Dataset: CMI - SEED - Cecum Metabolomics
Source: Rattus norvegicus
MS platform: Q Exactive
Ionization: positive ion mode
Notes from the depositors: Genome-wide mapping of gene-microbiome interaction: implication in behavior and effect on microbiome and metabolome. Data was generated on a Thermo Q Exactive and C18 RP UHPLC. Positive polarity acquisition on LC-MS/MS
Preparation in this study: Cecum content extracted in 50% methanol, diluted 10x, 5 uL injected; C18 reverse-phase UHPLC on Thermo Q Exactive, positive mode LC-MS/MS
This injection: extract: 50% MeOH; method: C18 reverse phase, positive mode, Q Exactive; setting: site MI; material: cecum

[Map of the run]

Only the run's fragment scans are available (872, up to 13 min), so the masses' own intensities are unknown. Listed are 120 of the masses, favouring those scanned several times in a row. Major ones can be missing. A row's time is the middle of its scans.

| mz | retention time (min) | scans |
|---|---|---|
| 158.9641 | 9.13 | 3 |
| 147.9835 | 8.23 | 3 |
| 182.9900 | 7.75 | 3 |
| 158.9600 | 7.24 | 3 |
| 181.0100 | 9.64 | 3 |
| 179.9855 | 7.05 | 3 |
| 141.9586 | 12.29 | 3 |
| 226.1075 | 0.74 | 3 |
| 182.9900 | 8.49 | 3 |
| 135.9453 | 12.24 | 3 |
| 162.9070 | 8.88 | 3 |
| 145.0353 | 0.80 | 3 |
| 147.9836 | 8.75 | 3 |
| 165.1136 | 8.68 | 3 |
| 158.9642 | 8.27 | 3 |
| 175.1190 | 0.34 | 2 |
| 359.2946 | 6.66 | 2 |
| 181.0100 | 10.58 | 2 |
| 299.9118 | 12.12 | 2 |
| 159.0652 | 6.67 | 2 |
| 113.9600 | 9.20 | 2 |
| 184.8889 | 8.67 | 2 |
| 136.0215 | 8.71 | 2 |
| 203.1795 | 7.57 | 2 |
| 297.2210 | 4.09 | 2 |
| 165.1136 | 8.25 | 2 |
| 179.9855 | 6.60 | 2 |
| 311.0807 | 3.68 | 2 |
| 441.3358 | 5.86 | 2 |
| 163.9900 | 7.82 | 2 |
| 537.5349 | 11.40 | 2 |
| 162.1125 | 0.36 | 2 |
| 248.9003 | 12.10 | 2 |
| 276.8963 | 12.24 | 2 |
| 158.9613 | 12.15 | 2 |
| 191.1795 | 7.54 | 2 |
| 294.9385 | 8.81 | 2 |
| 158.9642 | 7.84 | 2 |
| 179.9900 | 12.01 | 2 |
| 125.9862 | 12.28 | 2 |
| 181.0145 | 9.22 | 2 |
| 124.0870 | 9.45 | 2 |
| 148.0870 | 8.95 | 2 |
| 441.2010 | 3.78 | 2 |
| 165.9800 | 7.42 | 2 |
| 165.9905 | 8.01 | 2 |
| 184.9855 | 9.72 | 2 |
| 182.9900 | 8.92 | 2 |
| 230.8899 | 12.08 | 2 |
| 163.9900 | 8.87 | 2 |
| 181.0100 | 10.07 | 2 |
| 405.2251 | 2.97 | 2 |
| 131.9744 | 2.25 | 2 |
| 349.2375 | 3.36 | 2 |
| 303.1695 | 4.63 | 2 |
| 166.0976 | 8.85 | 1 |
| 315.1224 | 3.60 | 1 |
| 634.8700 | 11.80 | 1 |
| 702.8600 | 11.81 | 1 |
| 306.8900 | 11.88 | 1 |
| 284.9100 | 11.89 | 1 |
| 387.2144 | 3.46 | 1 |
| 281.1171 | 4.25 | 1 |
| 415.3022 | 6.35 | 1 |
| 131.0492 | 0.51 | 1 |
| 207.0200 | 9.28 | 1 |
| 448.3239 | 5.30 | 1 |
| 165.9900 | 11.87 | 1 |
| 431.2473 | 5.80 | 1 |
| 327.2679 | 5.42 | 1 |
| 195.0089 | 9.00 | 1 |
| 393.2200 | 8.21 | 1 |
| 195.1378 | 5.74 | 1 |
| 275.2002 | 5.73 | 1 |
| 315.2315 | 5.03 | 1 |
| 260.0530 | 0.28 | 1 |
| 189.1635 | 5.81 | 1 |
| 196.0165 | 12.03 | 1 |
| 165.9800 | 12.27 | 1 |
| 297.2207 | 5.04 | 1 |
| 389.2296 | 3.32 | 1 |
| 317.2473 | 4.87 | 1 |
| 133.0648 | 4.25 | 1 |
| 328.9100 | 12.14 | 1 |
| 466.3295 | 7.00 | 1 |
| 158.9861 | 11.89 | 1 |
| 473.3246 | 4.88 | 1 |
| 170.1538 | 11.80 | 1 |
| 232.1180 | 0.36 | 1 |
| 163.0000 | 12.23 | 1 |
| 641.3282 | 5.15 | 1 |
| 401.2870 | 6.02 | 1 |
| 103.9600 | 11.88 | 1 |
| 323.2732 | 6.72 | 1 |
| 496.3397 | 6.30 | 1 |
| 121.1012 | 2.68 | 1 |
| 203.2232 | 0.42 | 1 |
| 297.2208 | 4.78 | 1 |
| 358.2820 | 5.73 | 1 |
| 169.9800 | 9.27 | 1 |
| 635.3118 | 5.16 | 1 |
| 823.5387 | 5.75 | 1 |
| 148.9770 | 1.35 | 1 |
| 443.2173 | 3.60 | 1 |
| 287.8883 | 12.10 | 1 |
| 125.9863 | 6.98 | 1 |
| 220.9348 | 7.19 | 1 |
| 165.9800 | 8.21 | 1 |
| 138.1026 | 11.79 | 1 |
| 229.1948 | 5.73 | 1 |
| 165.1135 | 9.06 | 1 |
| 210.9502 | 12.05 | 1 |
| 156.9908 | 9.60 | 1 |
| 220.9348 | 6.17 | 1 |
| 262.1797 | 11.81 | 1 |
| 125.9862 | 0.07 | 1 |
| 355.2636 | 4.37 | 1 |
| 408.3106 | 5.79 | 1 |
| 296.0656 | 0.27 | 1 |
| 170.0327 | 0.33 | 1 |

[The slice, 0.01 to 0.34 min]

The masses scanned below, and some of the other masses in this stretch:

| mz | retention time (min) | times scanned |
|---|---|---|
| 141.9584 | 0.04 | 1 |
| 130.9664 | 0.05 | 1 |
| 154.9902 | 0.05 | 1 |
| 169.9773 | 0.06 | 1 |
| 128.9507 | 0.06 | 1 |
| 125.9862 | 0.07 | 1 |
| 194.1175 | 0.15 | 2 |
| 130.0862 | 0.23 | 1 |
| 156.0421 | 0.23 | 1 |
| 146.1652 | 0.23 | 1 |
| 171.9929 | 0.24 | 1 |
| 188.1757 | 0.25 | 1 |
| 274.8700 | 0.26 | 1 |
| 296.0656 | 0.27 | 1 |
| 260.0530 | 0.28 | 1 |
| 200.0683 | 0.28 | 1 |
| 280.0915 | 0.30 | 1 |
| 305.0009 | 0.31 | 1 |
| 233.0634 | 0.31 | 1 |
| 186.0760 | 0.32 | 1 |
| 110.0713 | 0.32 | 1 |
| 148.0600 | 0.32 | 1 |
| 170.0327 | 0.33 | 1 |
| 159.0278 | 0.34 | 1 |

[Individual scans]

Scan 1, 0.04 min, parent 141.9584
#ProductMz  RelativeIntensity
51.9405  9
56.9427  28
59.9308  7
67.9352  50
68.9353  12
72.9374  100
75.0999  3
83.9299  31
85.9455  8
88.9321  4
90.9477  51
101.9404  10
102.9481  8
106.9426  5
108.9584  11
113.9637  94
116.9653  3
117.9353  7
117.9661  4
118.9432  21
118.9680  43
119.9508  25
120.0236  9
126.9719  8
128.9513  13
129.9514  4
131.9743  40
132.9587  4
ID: Reads as inorganic or metal-containing ion. Estimated probability 0.80.

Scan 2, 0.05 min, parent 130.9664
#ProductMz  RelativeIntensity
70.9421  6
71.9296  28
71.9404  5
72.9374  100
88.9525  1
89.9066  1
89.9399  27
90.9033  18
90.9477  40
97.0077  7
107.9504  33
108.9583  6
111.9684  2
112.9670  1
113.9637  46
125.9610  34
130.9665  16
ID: Reads as inorganic or metal-containing ion. Estimated probability 0.80.

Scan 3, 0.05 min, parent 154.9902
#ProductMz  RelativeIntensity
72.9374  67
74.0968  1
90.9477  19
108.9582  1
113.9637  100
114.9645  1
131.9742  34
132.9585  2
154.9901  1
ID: Reads as inorganic or metal-containing ion. Estimated probability 0.80.

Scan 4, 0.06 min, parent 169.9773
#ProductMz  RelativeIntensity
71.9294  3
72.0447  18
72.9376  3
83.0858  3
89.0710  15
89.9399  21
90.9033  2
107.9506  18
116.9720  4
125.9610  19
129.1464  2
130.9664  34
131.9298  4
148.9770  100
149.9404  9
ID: Reads as inorganic or metal-containing ion. Estimated probability 0.80.

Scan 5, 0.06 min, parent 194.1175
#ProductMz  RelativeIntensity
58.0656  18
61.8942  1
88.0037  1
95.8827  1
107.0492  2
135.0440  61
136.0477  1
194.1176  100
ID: [M]+ of C11H16NO2; best candidate, uncertain: (4-carboxyphenyl)methyl-trimethylazanium, C[N+](C)(C)Cc1ccc(C(=O)O)cc1. Estimated probability 0.58.
Peaks:
- 58.0656 C3H8N+
- 135.0440 C8H7O2+ (C3H9N lost)
- 194.1176 precursor
Structure candidates for C11H16NO2 [M]+, most likely first:
- (4-carboxyphenyl)methyl-trimethylazanium, C[N+](C)(C)Cc1ccc(C(=O)O)cc1, p=58%
- (3-carboxyphenyl)methyl-trimethylazanium, C[N+](C)(C)Cc1cccc(C(=O)O)c1, p=6%
- not listed, p=36%

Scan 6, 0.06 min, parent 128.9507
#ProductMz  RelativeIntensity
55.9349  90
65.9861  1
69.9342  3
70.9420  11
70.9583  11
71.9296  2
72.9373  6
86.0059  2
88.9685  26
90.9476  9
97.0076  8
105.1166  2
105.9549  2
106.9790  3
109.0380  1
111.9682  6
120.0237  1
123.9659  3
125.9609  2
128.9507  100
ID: Reads as inorganic or metal-containing ion. Estimated probability 0.80.

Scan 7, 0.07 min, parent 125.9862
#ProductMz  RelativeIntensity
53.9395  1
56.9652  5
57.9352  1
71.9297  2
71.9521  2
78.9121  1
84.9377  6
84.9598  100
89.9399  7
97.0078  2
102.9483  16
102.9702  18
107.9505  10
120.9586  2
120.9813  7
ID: Reads as inorganic or metal-containing ion. Estimated probability 0.80.

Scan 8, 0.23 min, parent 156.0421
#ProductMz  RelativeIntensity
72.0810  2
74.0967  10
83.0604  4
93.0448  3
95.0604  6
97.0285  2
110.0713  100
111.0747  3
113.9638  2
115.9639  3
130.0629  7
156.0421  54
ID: Reads as inorganic or metal-containing ion. This scan alone may not settle the call. Estimated probability 0.78.

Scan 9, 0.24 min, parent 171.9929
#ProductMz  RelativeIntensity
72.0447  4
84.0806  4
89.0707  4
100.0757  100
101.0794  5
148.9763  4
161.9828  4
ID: Reads as inorganic or metal-containing ion. This scan alone may not settle the call. Estimated probability 0.78.

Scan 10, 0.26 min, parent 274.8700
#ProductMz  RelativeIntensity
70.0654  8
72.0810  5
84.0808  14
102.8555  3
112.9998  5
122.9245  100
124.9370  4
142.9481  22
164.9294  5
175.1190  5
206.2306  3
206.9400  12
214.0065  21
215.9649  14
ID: By mass alone: 72.0810 C4H10N+, 70.0654 C4H8N+.

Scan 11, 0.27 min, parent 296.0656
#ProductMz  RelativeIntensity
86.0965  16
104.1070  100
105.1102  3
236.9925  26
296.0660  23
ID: Likely Glycero-3-phosphocholine, C[N+](C)(C)CCOP(=O)([O-])OCC(O)CO (C8H20NO6P, [M+K]+). Estimated probability 0.87.
Peaks:
- 86.0965 C5H12N+
- 104.1070 C5H14NO+ choline
- 236.9925 C5H11KO6P+ (C3H9N lost)
- 296.0660 precursor
Structure candidates for C8H20NO6P [M+K]+, most likely first:
- Glycero-3-phosphocholine, C[N+](C)(C)CCOP(=O)([O-])OCC(O)CO, p=87%
- not listed, p=13%

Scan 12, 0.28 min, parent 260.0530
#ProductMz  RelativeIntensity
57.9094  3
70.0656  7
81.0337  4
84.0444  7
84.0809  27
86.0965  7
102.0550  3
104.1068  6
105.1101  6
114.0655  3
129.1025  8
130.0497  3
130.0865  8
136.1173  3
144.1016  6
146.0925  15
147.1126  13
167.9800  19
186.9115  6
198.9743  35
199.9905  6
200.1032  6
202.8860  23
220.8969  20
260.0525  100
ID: Composition C11H11NNaO5+; not identified further. This ion alone may not settle the call.

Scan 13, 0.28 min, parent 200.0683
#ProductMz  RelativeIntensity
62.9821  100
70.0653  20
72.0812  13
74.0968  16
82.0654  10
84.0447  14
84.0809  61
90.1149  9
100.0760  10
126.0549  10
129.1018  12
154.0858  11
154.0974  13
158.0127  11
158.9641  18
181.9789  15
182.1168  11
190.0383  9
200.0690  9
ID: Composition C7H15KNO3+; not identified further. This ion alone may not settle the call.

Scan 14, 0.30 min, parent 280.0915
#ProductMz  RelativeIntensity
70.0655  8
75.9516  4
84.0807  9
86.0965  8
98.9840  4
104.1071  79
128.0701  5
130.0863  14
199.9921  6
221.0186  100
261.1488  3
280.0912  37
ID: Comes out with scan 11, and the two masses fit one molecule, C8H20NO6P, as [M+K]+ there and [M+Na]+ here. Likely Glycero-3-phosphocholine, C[N+](C)(C)CCOP(=O)([O-])OCC(O)CO (C8H20NO6P, [M+Na]+). Estimated probability 0.82.
Peaks:
- 70.0655 C4H8N+
- 84.0807 C5H10N+
- 86.0965 C5H12N+
- 104.1071 C5H14NO+ choline
- 128.0701 C6H10NO2+
- 130.0863 C6H12NO2+
- 221.0186 C5H11NaO6P+ (C3H9N lost)
- 280.0912 precursor
Structure candidates for C8H20NO6P [M+Na]+, most likely first:
- Glycero-3-phosphocholine, C[N+](C)(C)CCOP(=O)([O-])OCC(O)CO, p=82%
- not listed, p=18%

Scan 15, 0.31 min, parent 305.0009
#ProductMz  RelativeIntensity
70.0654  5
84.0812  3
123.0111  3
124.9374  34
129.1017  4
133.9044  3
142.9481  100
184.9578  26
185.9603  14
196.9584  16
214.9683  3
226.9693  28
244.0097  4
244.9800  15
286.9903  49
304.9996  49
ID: Reads as inorganic or metal-containing ion. Estimated probability 0.80.

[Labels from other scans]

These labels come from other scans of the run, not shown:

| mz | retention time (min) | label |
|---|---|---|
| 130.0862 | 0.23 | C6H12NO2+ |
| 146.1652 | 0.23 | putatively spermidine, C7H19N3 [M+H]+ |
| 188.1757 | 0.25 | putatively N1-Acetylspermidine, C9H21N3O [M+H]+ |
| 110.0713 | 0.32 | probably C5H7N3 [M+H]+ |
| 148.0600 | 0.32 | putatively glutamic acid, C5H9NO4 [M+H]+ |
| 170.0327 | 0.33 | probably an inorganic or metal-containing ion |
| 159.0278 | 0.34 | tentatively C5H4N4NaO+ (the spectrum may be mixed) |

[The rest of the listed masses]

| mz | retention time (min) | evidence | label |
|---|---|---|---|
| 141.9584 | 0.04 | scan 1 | probably an inorganic or metal-containing ion |
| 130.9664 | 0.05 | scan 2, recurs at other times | probably an inorganic or metal-containing ion (perhaps background, or a peak's tail) |
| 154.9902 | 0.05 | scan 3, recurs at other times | probably an inorganic or metal-containing ion (perhaps background, or a peak's tail) |
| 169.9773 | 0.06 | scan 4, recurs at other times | probably an inorganic or metal-containing ion (perhaps background, or a peak's tail) |
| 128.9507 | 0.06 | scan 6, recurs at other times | probably an inorganic or metal-containing ion (perhaps background, or a peak's tail) |
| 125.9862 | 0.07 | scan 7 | probably an inorganic or metal-containing ion |
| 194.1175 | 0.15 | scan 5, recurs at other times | tentatively (4-carboxyphenyl)methyl-trimethylazanium, C11H16NO2 [M]+, usually a lab contaminant (perhaps background, or a peak's tail) |
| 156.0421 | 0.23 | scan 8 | probably an inorganic or metal-containing ion |
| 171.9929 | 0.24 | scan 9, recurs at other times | probably an inorganic or metal-containing ion (perhaps background, or a peak's tail) |
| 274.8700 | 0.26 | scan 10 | not assigned |
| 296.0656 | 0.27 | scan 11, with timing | probably [M+K]+ of the molecule that gives 280.0915 (likely Glycero-3-phosphocholine) |
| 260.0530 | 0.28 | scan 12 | probably C11H11NNaO5+ |
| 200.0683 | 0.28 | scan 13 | probably C7H15KNO3+ |
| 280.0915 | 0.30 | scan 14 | likely Glycero-3-phosphocholine, C8H20NO6P [M+Na]+ |
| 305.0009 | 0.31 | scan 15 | probably an inorganic or metal-containing ion |
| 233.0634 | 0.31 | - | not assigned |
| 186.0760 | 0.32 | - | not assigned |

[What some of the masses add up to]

- At 0.30 min, 2 masses probably come from one molecule, likely Glycero-3-phosphocholine (C8H20NO6P): 280.0915 [M+Na]+ and 296.0656 [M+K]+.